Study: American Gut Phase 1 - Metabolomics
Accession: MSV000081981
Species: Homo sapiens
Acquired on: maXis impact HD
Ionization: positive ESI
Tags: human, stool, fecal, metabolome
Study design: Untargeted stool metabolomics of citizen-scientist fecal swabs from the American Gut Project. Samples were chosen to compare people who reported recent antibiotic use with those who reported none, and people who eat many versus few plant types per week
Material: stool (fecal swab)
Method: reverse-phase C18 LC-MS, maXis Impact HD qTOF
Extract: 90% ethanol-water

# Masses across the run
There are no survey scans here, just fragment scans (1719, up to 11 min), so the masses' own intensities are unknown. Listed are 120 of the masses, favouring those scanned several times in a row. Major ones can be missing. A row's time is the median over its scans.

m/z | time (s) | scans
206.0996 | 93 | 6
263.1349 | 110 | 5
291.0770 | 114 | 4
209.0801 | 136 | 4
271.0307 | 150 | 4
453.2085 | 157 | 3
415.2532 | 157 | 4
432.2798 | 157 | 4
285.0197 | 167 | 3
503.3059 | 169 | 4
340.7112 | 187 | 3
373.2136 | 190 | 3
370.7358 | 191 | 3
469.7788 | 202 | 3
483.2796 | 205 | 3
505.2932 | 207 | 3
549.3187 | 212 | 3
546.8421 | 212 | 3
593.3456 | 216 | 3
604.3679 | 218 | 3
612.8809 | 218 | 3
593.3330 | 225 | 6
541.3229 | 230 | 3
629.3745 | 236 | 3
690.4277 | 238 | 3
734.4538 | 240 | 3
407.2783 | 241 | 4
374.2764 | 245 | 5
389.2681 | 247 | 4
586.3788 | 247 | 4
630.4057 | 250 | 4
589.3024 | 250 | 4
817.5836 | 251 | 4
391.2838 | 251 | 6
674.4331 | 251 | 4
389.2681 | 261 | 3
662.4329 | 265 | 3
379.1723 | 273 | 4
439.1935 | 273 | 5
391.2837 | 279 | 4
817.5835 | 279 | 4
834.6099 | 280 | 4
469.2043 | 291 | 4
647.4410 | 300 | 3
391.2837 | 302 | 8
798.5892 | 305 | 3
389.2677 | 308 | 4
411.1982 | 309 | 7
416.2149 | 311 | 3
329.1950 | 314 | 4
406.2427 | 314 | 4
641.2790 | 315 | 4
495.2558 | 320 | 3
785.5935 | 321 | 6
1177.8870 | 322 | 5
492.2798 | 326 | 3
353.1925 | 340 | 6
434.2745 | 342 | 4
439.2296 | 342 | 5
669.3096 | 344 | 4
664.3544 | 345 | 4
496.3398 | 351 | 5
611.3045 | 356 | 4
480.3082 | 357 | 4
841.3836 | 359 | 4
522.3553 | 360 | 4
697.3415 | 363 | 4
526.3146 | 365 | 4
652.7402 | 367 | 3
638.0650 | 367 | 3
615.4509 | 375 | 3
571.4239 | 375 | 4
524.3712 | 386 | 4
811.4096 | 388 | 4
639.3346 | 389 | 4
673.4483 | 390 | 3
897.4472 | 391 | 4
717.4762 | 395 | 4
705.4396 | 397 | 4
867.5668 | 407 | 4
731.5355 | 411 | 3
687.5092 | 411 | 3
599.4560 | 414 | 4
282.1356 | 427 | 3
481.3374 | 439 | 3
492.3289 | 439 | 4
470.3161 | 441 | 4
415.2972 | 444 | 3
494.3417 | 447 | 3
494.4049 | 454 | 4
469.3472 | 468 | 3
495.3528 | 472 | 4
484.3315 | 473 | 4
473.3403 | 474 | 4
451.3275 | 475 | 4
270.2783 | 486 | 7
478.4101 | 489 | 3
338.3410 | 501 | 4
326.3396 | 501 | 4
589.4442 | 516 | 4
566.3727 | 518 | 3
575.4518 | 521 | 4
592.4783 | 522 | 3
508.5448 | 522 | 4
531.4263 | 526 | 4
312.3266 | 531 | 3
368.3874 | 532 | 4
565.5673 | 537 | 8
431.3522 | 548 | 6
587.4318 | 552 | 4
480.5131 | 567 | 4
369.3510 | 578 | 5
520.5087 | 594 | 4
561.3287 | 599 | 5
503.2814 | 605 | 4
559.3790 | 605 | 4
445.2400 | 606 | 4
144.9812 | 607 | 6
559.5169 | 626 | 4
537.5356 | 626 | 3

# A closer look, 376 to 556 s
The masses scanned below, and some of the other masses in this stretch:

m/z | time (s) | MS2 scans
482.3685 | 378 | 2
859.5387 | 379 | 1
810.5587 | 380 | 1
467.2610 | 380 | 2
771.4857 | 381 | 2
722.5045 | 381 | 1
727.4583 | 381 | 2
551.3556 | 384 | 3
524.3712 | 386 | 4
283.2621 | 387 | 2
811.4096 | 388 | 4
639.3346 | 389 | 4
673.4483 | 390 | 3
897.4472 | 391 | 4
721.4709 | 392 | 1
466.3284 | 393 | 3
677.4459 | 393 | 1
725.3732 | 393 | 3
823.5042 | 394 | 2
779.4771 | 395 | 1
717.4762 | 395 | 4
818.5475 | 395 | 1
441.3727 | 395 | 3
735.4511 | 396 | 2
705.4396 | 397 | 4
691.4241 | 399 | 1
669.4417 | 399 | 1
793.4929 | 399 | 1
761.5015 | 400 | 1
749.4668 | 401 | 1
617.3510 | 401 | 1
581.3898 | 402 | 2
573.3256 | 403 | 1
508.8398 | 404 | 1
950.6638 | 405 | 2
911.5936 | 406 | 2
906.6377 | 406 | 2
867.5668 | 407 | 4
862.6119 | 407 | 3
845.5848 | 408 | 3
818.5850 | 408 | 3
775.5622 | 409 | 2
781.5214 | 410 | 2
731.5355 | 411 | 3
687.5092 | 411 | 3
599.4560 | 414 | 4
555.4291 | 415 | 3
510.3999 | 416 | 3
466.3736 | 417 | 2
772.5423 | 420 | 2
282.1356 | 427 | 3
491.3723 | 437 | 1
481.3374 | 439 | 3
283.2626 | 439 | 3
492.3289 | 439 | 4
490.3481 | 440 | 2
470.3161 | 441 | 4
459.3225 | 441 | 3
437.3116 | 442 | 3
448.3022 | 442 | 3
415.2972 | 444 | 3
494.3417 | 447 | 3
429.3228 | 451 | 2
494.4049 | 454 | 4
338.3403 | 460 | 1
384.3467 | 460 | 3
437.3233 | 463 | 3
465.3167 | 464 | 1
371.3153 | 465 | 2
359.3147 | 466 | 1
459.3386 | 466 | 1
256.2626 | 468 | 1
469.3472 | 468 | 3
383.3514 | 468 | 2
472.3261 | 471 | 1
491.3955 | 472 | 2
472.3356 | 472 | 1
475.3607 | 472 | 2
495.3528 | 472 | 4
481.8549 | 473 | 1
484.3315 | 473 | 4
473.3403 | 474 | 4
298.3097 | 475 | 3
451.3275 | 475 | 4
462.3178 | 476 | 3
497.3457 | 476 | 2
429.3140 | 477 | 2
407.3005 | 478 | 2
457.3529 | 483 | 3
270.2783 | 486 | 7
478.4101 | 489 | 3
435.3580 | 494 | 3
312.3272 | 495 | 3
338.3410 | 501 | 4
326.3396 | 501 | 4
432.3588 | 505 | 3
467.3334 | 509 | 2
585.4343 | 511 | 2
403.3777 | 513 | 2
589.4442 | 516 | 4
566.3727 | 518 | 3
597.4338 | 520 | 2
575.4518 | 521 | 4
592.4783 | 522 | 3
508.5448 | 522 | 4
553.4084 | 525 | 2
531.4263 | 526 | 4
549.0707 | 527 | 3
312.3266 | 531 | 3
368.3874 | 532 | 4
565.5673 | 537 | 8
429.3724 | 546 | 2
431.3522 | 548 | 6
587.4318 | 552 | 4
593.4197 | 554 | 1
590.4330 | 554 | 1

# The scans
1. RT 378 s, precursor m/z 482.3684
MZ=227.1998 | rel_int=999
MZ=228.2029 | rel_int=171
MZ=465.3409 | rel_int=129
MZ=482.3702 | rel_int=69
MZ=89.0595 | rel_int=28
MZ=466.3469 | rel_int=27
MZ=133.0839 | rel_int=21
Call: [M+NH4]+ of C24H48O8; probably CCCCCCCCCCCC(=O)OCCOCCOCCOCCOCCOCCO or a near isomer. Confidence 0.77. Class: Fatty Acyls.
Peaks:
  227.1998 = C14H27O2+
  465.3409 = C24H49O8+ (loss of NH3)
  482.3702 = C24H52NO8+ (precursor)

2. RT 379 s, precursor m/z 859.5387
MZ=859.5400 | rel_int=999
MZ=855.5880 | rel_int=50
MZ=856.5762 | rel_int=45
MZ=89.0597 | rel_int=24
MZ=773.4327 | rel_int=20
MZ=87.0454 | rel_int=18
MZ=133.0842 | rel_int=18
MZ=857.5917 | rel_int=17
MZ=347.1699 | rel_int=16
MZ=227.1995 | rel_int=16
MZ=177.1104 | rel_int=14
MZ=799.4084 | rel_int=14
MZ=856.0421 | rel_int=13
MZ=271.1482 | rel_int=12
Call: Best ion formula, uncertain: C43H80NaO15+. A better scan would help confirm this.

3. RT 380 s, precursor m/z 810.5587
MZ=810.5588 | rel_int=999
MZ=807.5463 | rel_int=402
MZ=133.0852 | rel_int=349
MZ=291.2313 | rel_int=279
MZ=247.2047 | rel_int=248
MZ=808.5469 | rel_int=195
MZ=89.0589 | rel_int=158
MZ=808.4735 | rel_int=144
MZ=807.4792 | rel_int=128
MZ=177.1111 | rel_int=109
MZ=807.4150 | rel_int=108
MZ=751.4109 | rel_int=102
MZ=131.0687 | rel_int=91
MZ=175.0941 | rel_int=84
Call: Best ion formula, uncertain: C41H80NO14+. A better scan would help confirm this.

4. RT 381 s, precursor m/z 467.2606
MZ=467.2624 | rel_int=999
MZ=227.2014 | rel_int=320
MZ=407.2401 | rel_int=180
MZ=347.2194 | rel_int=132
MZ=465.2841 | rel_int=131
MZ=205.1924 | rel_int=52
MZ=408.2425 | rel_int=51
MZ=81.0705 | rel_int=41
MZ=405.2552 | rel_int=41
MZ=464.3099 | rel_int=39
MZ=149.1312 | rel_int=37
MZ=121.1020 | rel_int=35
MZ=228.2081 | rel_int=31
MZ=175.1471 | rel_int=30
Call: Ion C23H40NaO8+, likely [M+Na]+ of C23H40O8; structure open.

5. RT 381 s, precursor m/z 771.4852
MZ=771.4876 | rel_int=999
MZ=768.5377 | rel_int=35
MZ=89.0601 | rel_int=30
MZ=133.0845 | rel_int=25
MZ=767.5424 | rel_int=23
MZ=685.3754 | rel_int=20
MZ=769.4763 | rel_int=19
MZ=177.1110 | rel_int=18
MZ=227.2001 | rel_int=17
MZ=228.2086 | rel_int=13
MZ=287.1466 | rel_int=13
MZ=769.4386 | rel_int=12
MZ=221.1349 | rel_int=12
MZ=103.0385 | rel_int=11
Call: Best ion formula, uncertain: C39H72NaO13+. A better scan would help confirm this.

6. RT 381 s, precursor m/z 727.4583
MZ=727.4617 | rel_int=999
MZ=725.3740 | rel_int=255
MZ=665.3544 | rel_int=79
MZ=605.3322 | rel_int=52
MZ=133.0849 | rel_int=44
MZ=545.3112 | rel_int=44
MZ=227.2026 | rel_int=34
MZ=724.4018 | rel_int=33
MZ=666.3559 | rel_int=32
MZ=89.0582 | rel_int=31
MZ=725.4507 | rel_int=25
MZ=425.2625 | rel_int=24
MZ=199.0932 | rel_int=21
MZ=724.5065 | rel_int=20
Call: Composition C37H68NaO12+; not identified further. Another ion of the same compound would help confirm this.

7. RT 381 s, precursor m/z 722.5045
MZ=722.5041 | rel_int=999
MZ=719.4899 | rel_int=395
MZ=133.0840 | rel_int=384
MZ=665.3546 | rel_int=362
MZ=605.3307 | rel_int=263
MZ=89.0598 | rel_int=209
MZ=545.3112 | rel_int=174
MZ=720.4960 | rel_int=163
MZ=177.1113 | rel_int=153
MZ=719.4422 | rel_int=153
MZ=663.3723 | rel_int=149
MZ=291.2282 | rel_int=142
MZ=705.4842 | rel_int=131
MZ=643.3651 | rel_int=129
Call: Composition C37H72NO12+; not identified further. A better scan would help confirm this.

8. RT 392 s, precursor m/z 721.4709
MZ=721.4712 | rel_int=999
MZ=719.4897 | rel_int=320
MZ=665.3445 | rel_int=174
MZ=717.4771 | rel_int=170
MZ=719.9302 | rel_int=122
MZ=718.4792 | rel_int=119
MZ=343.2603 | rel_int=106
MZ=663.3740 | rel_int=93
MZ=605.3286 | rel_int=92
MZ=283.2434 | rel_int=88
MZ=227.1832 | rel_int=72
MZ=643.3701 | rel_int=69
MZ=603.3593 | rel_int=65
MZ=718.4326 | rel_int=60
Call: No annotation.

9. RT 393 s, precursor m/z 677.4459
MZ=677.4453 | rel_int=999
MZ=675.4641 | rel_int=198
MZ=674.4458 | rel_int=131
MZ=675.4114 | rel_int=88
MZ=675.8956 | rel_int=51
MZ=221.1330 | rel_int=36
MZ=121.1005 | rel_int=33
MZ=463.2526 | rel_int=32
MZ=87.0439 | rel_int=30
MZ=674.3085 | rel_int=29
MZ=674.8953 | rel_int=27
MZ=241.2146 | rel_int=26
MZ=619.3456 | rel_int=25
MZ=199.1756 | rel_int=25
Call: Fragments with one fitting formula: 121.1005 C9H13+, 87.0439 C4H7O2+.

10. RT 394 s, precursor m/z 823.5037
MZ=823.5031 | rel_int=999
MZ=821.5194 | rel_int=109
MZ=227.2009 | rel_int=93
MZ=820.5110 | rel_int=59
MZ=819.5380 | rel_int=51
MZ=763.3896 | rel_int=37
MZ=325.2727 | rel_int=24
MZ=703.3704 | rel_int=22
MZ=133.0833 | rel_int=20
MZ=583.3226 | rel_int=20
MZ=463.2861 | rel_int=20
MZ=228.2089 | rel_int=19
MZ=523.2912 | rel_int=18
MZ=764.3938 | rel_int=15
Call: Best ion formula, uncertain: C39H76NaO16+. Another ion of the same compound would help confirm this.

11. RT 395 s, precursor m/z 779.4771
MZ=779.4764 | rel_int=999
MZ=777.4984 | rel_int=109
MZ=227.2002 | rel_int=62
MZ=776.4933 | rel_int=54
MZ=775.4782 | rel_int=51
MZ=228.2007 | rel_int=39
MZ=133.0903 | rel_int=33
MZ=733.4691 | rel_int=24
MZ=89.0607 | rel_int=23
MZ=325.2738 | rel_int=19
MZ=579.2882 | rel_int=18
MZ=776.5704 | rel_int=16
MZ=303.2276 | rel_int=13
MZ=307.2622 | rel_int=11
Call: Neutral losses: CH2O2 to 733.4691.

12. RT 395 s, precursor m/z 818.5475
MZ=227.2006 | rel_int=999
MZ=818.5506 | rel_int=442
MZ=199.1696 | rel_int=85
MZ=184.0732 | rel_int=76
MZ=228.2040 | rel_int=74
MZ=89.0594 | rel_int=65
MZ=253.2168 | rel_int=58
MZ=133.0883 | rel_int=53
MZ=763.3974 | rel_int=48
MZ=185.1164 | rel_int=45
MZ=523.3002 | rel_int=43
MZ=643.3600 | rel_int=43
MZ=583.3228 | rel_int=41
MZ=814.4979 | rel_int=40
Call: Ion C39H80NO16+, likely [M+NH4]+ of C39H76O16; structure open. A better scan would help confirm this. Confidence 0.88.
Peaks:
  89.0594 = C4H9O2+
  185.1164 = C10H17O3+
  199.1696 = C12H23O2+
  227.2006 = C14H27O2+
  253.2168 = C16H29O2+
  818.5506 = C39H80NO16+ (precursor)

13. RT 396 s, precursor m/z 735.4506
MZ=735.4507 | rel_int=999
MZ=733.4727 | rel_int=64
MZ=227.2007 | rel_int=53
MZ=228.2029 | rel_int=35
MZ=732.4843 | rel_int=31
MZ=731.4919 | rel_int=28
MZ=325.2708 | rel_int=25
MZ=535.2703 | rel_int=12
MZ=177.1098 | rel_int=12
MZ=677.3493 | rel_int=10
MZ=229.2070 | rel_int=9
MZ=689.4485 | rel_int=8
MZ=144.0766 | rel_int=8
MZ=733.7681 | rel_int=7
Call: Best ion formula, uncertain: C35H68NaO14+. Another ion of the same compound would help confirm this.

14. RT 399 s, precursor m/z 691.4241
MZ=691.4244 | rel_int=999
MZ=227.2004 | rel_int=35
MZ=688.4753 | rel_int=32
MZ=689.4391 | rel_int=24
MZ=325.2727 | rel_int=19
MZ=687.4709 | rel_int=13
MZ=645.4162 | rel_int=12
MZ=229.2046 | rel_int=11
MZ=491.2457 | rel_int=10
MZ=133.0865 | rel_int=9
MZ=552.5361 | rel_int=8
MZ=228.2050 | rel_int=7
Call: Best ion formula, uncertain: C33H64NaO13+. Another ion of the same compound would help confirm this.

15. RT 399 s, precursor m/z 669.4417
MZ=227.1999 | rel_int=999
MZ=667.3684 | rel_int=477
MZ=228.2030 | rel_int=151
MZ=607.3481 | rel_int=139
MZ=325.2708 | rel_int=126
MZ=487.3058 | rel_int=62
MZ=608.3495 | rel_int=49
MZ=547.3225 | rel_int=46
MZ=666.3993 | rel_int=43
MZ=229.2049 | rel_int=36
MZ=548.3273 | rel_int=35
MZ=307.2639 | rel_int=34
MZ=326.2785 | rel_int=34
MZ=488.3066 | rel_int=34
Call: Ion C33H65O13+, likely [M+H]+ of C33H64O13; structure open. Confidence 0.75.
Possible structures for C33H64O13 [M+H]+ (probability):
  CCCCCCCCCCCC(=O)OCCOCCOCCOCCOCCOCCOCCOCCOCCOCCC(=O)O, p=0.34
  CCCCCCCCCCCC(=O)OCCOCCOCCOCCOCCOCCOCCOCCOCCOCC(=O)OC, p=0.23
  none of these, p=0.43
Peaks:
  227.1999 = C14H27O2+
  325.2708 = C20H37O3+
  487.3058 = C22H47O11+

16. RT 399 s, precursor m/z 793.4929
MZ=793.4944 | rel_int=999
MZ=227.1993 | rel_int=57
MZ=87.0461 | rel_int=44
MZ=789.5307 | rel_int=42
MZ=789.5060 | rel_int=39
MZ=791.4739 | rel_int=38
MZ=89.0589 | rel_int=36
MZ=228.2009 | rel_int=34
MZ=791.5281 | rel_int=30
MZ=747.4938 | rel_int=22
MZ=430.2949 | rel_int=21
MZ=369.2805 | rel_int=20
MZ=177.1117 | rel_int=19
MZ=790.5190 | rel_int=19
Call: Composition C38H74NaO15+; not identified further. Another ion of the same compound would help confirm this.

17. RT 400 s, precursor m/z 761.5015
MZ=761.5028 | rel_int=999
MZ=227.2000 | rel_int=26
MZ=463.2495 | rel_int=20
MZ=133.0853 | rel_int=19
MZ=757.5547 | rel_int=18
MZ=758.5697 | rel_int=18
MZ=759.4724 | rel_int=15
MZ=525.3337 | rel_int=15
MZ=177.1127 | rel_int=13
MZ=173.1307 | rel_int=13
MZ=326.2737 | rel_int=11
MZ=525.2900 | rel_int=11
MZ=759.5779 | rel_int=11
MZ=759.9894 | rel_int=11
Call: Best ion formula, uncertain: C40H73O13+. A better scan would help confirm this.

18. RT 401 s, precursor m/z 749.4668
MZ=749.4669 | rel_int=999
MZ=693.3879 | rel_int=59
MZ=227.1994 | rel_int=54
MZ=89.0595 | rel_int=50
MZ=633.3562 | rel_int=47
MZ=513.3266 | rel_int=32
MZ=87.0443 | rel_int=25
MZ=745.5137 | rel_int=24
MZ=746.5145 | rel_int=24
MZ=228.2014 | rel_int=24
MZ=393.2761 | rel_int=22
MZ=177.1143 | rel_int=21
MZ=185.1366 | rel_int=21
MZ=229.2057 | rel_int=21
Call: Composition C36H70NaO14+; not identified further. Another ion of the same compound would help confirm this.

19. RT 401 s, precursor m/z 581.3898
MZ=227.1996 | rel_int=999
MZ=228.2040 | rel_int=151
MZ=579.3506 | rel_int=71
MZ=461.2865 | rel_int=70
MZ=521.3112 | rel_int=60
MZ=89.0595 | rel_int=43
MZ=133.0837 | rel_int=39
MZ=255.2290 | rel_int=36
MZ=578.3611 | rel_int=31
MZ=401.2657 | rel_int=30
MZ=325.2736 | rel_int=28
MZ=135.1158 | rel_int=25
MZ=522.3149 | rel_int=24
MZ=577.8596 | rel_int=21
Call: [M+H]+ of C29H56O11; a weak lead is CCCCCCCCCCCC(=O)OCCOCCOCCOCCOCCOCCOCCOCCC(=O)O or something close to it. Confidence 0.51.
Possible structures for C29H56O11 [M+H]+ (probability):
  CCCCCCCCCCCC(=O)OCCOCCOCCOCCOCCOCCOCCOCCC(=O)O, p=0.35
  CCCCCCCCCCCC(=O)OCCOCCOCCOCCOCCOCCOCCOCC(=O)OC, p=0.14
  none of these, p=0.51
Peaks:
  89.0595 = C4H9O2+
  227.1996 = C14H27O2+

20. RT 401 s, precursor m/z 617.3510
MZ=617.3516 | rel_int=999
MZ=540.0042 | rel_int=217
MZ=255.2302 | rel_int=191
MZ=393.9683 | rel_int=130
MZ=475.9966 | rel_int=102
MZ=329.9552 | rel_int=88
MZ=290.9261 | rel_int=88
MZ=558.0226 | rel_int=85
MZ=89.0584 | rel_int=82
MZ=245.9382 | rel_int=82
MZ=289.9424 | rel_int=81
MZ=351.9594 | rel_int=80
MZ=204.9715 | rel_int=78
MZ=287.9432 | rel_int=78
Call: Best ion formula, uncertain: C31H53O12+. Another ion of the same compound would help confirm this.

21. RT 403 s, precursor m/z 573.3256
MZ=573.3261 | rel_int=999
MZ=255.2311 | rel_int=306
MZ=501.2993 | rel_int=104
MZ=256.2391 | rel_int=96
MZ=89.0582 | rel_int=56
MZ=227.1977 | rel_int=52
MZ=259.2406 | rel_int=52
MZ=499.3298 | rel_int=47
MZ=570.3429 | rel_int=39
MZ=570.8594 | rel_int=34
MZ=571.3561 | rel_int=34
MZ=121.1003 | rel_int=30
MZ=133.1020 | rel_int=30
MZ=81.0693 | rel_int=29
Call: Fragments with one fitting formula: 121.1003 C9H13+, 89.0582 C4H9O2+, 81.0693 C6H9+. Often a marker: 89.0582 (polyethylene glycol unit); isomers are possible.

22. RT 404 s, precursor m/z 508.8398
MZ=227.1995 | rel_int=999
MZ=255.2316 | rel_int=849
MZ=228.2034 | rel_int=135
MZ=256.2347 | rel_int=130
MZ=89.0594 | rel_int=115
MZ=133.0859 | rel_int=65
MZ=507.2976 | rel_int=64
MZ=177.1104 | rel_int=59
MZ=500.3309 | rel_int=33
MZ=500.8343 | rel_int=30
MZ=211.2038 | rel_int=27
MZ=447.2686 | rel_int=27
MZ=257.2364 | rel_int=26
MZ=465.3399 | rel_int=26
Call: Fragments with one fitting formula: 133.0859 C6H13O3+, 89.0594 C4H9O2+.

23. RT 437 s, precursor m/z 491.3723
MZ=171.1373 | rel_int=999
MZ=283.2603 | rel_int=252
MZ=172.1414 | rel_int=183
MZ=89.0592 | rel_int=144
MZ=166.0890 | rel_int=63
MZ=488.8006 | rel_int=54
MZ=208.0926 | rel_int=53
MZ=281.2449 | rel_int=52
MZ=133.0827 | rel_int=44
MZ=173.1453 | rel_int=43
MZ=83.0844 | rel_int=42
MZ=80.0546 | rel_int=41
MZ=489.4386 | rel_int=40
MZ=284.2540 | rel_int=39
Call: Best ion formula, uncertain: C30H51O5+. Confidence 0.84.
Possible structures for C30H50O5 [M+H]+ (probability):
  Cycloastragenol, CC(C)(O)C1CCC(C)(C2C(O)CC3(C)C4CC(O)C5C(C)(C)C(O)CCC56CC46CCC23C)O1, p=0.22
  none of these, p=0.78
Peaks:
  83.0844 = C6H11+
  171.1373 = C10H19O2+
  281.2449 = C18H33O2+
  283.2603 = C18H35O2+

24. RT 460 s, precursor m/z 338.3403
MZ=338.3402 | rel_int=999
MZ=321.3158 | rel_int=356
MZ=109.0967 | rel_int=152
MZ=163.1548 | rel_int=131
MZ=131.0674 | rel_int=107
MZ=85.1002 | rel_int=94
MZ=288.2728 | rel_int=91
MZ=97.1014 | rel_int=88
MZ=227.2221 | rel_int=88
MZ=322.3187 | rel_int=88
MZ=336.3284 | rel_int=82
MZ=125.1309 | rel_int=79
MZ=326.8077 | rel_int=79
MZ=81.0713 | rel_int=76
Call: Ion C22H44NO+, likely [M+H]+ of C22H43NO; structure open.

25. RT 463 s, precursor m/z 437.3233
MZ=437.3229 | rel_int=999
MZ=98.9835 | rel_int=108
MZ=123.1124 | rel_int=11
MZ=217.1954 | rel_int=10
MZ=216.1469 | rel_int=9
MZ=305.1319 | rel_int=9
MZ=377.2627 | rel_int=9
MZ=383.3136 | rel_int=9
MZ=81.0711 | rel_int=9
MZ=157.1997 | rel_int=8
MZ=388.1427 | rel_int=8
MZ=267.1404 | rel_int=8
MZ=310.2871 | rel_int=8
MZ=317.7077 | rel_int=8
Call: Best ion formula, uncertain: C24H46NaO5+. Another ion of the same compound would help confirm this. Confidence 0.67.
Peaks:
  217.1954 = C16H25+
  377.2627 = C21H38NaO4+ (loss of C3H8O)
  437.3229 = C24H46NaO5+ (precursor)

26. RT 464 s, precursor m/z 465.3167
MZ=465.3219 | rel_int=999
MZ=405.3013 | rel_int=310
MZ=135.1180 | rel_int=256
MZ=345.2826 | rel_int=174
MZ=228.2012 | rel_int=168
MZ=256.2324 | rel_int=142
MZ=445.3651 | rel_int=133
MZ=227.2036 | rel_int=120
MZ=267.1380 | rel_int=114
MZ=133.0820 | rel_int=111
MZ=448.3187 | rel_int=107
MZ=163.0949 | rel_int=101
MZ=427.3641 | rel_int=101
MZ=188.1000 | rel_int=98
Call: Best ion formula, uncertain: C27H45O6+. A better scan would help confirm this.

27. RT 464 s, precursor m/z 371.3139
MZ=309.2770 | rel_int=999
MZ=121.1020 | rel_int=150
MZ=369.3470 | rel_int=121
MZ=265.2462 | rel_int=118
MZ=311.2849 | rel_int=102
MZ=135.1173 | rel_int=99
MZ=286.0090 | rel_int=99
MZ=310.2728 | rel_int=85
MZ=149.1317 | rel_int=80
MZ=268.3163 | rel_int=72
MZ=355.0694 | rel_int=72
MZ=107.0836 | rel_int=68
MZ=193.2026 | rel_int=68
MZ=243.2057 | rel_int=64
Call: Best ion formula, uncertain: C22H43O4+. Confidence 0.80.
Peaks:
  135.1173 = C10H15+
  149.1317 = C11H17+
  309.2770 = C20H37O2+ (loss of C2H6O2)

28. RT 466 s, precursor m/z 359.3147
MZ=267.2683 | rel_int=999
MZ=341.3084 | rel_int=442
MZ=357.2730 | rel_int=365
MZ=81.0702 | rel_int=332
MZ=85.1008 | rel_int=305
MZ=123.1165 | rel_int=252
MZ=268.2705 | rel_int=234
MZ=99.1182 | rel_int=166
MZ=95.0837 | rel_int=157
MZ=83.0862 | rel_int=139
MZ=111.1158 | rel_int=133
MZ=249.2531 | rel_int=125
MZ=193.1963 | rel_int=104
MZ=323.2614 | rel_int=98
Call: Ion C21H43O4+, likely [M+H]+ of C21H42O4; structure open. Confidence 0.75. Class: Glycerolipids.
Peaks:
  81.0702 = C6H9+
  83.0862 = C6H11+
  85.1008 = C6H13+
  111.1158 = C8H15+
  123.1165 = C9H15+
  267.2683 = C18H35O+ (loss of C3H8O3)

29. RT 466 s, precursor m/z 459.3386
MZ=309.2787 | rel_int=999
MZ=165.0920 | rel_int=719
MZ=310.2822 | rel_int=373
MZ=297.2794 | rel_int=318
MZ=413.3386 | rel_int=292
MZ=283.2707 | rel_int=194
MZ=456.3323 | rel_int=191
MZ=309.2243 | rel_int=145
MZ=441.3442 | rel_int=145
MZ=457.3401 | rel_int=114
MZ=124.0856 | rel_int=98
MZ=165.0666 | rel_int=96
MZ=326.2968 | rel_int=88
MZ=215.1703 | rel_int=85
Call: Not annotated.

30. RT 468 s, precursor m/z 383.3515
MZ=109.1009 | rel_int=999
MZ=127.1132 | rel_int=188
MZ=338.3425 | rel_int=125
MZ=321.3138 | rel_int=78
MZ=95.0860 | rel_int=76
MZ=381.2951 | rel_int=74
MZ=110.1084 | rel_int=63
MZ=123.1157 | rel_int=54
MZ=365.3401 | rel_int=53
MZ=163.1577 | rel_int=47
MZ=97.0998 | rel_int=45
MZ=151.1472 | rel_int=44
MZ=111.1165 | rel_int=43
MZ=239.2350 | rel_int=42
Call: Ion C24H47O3+, likely [M+H]+ of C24H46O3; structure open. Confidence 0.87.
Peaks:
  95.0860 = C7H11+
  97.0998 = C7H13+
  109.1009 = C8H13+
  111.1165 = C8H15+
  123.1157 = C9H15+
  151.1472 = C11H19+
  239.2350 = C16H31O+
  321.3138 = C22H41O+ (loss of C2H6O2)
  365.3401 = C24H45O2+ (loss of H2O)

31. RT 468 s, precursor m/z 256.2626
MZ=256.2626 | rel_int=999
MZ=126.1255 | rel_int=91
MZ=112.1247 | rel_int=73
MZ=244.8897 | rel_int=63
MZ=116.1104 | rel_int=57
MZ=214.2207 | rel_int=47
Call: Best ion formula, uncertain: C16H34NO+.

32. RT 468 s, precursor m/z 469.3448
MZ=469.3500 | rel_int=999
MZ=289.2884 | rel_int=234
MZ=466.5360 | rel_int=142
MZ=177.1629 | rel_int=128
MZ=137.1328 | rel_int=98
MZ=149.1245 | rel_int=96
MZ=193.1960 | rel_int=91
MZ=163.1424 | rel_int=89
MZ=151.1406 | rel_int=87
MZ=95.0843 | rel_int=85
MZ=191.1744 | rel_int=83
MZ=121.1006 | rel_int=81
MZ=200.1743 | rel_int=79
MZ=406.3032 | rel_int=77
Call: Fragments with one fitting formula: 163.1424 C7H19N2O2+, 137.1328 C10H17+, 121.1006 C9H13+.

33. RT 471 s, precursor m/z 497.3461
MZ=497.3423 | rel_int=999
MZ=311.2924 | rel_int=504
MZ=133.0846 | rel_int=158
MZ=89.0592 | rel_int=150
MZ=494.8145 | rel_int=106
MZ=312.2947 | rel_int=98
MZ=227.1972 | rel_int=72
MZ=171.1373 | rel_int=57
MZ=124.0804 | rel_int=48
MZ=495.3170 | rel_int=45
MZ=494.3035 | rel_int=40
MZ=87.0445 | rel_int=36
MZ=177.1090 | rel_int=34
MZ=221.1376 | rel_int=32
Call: Best ion formula, uncertain: C26H50NaO7+. Confidence 0.57.
Peaks:
  87.0445 = C4H7O2+
  171.1373 = C10H19O2+
  311.2924 = C20H39O2+
  497.3423 = C26H50NaO7+ (precursor)

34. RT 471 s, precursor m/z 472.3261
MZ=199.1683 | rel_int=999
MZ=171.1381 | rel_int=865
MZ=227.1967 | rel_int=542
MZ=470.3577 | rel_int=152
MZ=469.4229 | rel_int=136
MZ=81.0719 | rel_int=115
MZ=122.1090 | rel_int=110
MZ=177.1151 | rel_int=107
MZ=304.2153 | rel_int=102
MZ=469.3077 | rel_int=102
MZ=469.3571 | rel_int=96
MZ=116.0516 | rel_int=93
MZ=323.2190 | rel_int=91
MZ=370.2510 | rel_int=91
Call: Fragments with one fitting formula: 171.1381 C10H19O2+.

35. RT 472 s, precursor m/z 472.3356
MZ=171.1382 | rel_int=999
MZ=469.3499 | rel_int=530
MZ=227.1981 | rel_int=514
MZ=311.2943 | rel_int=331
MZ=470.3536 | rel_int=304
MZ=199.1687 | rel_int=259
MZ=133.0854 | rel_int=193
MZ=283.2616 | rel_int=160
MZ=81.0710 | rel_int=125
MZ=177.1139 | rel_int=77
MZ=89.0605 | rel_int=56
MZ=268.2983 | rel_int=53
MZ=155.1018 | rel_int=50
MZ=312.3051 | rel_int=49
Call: Fragments with one fitting formula: 171.1382 C10H19O2+, 89.0605 C4H9O2+.

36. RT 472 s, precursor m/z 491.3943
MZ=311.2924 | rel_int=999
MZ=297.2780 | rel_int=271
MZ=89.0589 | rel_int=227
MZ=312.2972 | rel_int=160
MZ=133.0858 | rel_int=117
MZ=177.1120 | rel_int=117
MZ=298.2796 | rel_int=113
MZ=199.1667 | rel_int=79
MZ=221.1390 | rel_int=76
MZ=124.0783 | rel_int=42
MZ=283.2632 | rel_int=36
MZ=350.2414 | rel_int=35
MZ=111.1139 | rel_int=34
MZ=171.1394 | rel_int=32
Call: Best ion formula, uncertain: C27H55O7+. Confidence 0.58.
Possible structures for C27H54O7 [M+H]+ (probability):
  2-[2,3-bis(2-hydroxyethoxy)propoxy]ethyl octadecanoate, CCCCCCCCCCCCCCCCCC(=O)OCCOCC(COCCO)OCCO, p=0.08
  CCCCCCCCCCCCCCCCCC(=O)OCCOCC(O)COCCOCCO (in silico), p=0.04
  none of these, p=0.88
Peaks:
  297.2780 = C19H37O2+
  311.2924 = C20H39O2+

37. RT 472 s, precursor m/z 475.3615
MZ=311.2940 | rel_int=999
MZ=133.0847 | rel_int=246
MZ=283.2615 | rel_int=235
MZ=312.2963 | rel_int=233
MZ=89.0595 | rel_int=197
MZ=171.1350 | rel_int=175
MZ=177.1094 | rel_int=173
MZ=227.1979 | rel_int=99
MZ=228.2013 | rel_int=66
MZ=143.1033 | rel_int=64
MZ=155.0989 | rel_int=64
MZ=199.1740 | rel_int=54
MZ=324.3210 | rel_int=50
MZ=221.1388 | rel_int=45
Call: Ion C26H51O7+, likely [M+H]+ of C26H50O7; structure open. A better scan would help confirm this. Confidence 0.73.
Peaks:
  227.1979 = C14H27O2+
  283.2615 = C18H35O2+
  311.2940 = C20H39O2+

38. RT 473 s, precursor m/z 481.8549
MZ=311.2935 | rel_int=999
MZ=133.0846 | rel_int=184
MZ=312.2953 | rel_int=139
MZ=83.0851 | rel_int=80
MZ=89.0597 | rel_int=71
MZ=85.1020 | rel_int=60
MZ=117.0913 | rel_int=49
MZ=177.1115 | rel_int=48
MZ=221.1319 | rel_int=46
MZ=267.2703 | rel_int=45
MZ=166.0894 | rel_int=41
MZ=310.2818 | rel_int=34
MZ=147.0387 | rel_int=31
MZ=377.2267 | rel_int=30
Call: Fragments with one fitting formula: 89.0597 C4H9O2+, 85.1020 C6H13+, 83.0851 C6H11+.

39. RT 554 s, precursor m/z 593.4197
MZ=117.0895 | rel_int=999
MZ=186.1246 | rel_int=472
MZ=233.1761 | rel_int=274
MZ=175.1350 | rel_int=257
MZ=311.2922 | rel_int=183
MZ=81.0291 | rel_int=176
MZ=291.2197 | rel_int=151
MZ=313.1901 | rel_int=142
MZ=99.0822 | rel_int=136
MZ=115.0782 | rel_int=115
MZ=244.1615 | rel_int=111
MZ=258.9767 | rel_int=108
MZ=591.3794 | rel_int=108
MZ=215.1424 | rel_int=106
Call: Not annotated.

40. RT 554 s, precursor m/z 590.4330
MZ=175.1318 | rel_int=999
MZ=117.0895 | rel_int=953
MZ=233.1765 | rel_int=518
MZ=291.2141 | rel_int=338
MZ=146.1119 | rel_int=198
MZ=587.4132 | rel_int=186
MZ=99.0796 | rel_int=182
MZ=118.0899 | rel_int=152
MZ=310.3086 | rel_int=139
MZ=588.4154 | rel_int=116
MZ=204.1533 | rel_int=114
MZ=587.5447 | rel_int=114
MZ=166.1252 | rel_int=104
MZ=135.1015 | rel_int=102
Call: Fragments with one fitting formula: 135.1015 C6H15O3+.

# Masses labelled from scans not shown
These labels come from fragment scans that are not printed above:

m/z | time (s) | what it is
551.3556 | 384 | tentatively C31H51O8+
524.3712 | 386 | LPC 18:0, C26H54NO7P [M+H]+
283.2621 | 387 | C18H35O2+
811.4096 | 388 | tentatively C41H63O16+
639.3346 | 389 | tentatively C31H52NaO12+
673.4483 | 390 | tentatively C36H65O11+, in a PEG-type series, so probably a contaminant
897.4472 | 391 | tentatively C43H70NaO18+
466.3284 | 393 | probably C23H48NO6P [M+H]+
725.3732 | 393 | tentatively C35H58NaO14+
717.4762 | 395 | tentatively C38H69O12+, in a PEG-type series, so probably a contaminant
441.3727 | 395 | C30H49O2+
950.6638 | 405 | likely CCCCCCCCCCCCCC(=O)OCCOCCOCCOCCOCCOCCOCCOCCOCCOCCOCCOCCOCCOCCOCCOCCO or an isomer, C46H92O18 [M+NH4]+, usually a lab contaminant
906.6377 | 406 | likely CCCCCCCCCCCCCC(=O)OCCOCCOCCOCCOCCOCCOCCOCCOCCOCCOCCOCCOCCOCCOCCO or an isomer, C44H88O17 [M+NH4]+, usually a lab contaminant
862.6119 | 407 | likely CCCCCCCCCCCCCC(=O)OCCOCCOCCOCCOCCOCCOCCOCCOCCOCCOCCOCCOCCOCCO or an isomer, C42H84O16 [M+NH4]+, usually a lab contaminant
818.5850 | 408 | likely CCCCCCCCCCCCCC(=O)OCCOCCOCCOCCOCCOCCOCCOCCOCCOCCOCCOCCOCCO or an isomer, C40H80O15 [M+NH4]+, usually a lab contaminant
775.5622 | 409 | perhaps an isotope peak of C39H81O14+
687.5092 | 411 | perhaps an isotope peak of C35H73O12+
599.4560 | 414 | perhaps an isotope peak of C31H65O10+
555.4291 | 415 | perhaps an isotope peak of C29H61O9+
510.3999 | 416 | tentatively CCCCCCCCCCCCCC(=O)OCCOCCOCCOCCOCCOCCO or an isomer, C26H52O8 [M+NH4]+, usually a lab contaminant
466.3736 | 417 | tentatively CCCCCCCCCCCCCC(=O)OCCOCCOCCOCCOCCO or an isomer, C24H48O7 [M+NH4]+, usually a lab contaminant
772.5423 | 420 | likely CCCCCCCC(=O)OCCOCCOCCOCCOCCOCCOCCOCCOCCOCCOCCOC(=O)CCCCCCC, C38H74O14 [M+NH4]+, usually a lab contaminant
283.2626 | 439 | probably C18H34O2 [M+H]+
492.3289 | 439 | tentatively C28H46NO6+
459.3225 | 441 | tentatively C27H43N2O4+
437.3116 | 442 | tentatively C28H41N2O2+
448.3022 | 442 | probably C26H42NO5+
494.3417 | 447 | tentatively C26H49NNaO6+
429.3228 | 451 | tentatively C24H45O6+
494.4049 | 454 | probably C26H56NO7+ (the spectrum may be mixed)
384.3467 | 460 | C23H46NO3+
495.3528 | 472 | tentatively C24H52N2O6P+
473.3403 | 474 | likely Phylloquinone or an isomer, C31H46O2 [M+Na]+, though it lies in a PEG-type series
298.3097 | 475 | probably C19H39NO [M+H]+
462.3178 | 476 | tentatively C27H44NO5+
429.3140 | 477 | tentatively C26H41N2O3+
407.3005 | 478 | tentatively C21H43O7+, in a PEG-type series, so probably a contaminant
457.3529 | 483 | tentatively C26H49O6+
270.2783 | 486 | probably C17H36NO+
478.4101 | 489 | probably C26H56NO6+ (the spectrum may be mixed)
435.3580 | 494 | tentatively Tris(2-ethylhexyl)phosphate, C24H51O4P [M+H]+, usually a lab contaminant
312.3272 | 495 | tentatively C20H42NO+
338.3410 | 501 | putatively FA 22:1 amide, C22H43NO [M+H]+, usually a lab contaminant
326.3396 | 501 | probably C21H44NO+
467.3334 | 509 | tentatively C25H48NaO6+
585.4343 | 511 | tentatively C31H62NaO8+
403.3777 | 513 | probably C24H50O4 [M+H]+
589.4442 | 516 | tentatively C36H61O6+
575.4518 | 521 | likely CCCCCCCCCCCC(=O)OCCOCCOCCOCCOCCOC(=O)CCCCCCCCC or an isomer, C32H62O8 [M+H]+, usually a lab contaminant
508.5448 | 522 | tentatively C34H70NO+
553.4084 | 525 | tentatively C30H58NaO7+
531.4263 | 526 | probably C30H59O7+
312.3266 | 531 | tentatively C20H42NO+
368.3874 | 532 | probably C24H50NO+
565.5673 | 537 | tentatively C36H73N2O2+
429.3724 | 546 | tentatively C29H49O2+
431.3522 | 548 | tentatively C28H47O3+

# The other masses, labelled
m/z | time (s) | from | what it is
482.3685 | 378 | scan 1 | likely CCCCCCCCCCCC(=O)OCCOCCOCCOCCOCCOCCO or an isomer, C24H48O8 [M+NH4]+, usually a lab contaminant
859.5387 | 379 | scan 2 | tentatively C43H80NaO15+
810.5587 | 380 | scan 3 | tentatively C41H80NO14+
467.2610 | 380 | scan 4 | probably C23H40O8 [M+Na]+
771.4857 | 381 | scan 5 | tentatively C39H72NaO13+, in a PEG-type series, so probably a contaminant
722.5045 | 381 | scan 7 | probably C37H72NO12+, in a PEG-type series, so probably a contaminant
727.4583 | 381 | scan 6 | probably C37H68NaO12+, in a PEG-type series, so probably a contaminant
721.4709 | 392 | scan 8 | unlabelled
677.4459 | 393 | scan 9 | unlabelled
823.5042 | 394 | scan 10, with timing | probably [M+Na]+ of the molecule that gives 818.5475 (C39H76O16)
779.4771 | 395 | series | likely a PEG-type polymer or detergent, one of a series 44.026 Da apart in neutral mass
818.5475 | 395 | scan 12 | probably C39H76O16 [M+NH4]+
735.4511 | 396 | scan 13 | tentatively C35H68NaO14+, in a PEG-type series, so probably a contaminant
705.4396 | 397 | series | likely a PEG-type polymer or detergent, one of a series 44.026 Da apart in neutral mass
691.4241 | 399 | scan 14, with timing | probably [M+Na]+ of the molecule that gives 669.4417 (C33H64O13)
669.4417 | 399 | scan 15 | probably C33H64O13 [M+H]+
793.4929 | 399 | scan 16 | probably C38H74NaO15+, in a PEG-type series, so probably a contaminant
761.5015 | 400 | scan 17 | tentatively C40H73O13+, in a PEG-type series, so probably a contaminant
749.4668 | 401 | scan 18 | probably C36H70NaO14+, in a PEG-type series, so probably a contaminant
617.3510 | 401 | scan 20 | tentatively C31H53O12+
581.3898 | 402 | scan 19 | tentatively CCCCCCCCCCCC(=O)OCCOCCOCCOCCOCCOCCOCCOCCC(=O)O or an isomer, C29H56O11 [M+H]+, usually a lab contaminant
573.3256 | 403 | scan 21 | unlabelled
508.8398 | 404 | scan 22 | unlabelled
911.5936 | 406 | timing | probably [M+Na]+ of the molecule that gives 906.6377 (C44H88O17), usually a lab contaminant
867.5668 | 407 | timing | probably [M+Na]+ of the molecule that gives 862.6119 (C42H84O16), usually a lab contaminant
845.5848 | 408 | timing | probably [M+H]+ of the molecule that gives 862.6119 (C42H84O16), usually a lab contaminant
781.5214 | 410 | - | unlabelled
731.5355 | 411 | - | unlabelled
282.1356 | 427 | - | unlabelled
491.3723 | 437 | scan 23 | tentatively C30H51O5+
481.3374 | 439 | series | likely a PEG-type polymer or detergent, one of a series 44.026 Da apart in neutral mass
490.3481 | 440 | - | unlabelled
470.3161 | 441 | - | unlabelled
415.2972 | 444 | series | likely a PEG-type polymer or detergent, one of a series 44.026 Da apart in neutral mass
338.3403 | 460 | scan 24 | probably C22H43NO [M+H]+
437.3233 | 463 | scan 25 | tentatively C24H46NaO5+
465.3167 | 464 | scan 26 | tentatively C27H45O6+
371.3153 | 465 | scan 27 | tentatively C22H43O4+
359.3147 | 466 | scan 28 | probably C21H42O4 [M+H]+
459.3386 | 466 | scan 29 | unlabelled
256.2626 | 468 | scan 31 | tentatively C16H34NO+
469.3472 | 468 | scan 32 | unlabelled
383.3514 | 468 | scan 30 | probably C24H46O3 [M+H]+
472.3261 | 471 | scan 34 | unlabelled
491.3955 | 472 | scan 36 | tentatively C27H55O7+
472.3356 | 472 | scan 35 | unlabelled
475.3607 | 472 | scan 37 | probably C26H50O7 [M+H]+
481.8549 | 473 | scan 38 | unlabelled
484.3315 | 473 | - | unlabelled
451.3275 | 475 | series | likely a PEG-type polymer or detergent, one of a series 44.026 Da apart in neutral mass
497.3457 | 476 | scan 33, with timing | probably [M+Na]+ of the molecule that gives 475.3607 (C26H50O7)
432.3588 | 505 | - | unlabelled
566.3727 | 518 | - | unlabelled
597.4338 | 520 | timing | probably [M+Na]+ of the molecule that gives 575.4518 (C32H62O8), usually a lab contaminant
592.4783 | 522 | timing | probably [M+NH4]+ of the molecule that gives 575.4518 (C32H62O8), usually a lab contaminant
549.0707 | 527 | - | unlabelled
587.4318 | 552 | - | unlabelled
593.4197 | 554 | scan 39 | unlabelled
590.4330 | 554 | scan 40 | unlabelled

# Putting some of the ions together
- At 395 s, 2 masses probably come from one molecule, C39H76O16: 818.5475 [M+NH4]+ and 823.5042 [M+Na]+.
- At 399 s, 2 masses probably come from one molecule, C33H64O13: 669.4417 [M+H]+ and 691.4241 [M+Na]+.
- At 406 s, 2 masses probably come from one molecule, likely CCCCCCCCCCCCCC(=O)OCCOCCOCCOCCOCCOCCOCCOCCOCCOCCOCCOCCOCCOCCOCCO or an isomer (C44H88O17), usually a lab contaminant: 906.6377 [M+NH4]+ and 911.5936 [M+Na]+.
- At 407 s, 3 masses probably come from one molecule, likely CCCCCCCCCCCCCC(=O)OCCOCCOCCOCCOCCOCCOCCOCCOCCOCCOCCOCCOCCOCCO or an isomer (C42H84O16), usually a lab contaminant: 862.6119 [M+NH4]+, 845.5848 [M+H]+ and 867.5668 [M+Na]+.
- At 472 s, 2 masses probably come from one molecule, C26H50O7: 475.3607 [M+H]+ and 497.3457 [M+Na]+.
- At 521 s, 3 masses probably come from one molecule, likely CCCCCCCCCCCC(=O)OCCOCCOCCOCCOCCOC(=O)CCCCCCCCC or an isomer (C32H62O8), usually a lab contaminant: 575.4518 [M+H]+, 597.4338 [M+Na]+ and 592.4783 [M+NH4]+.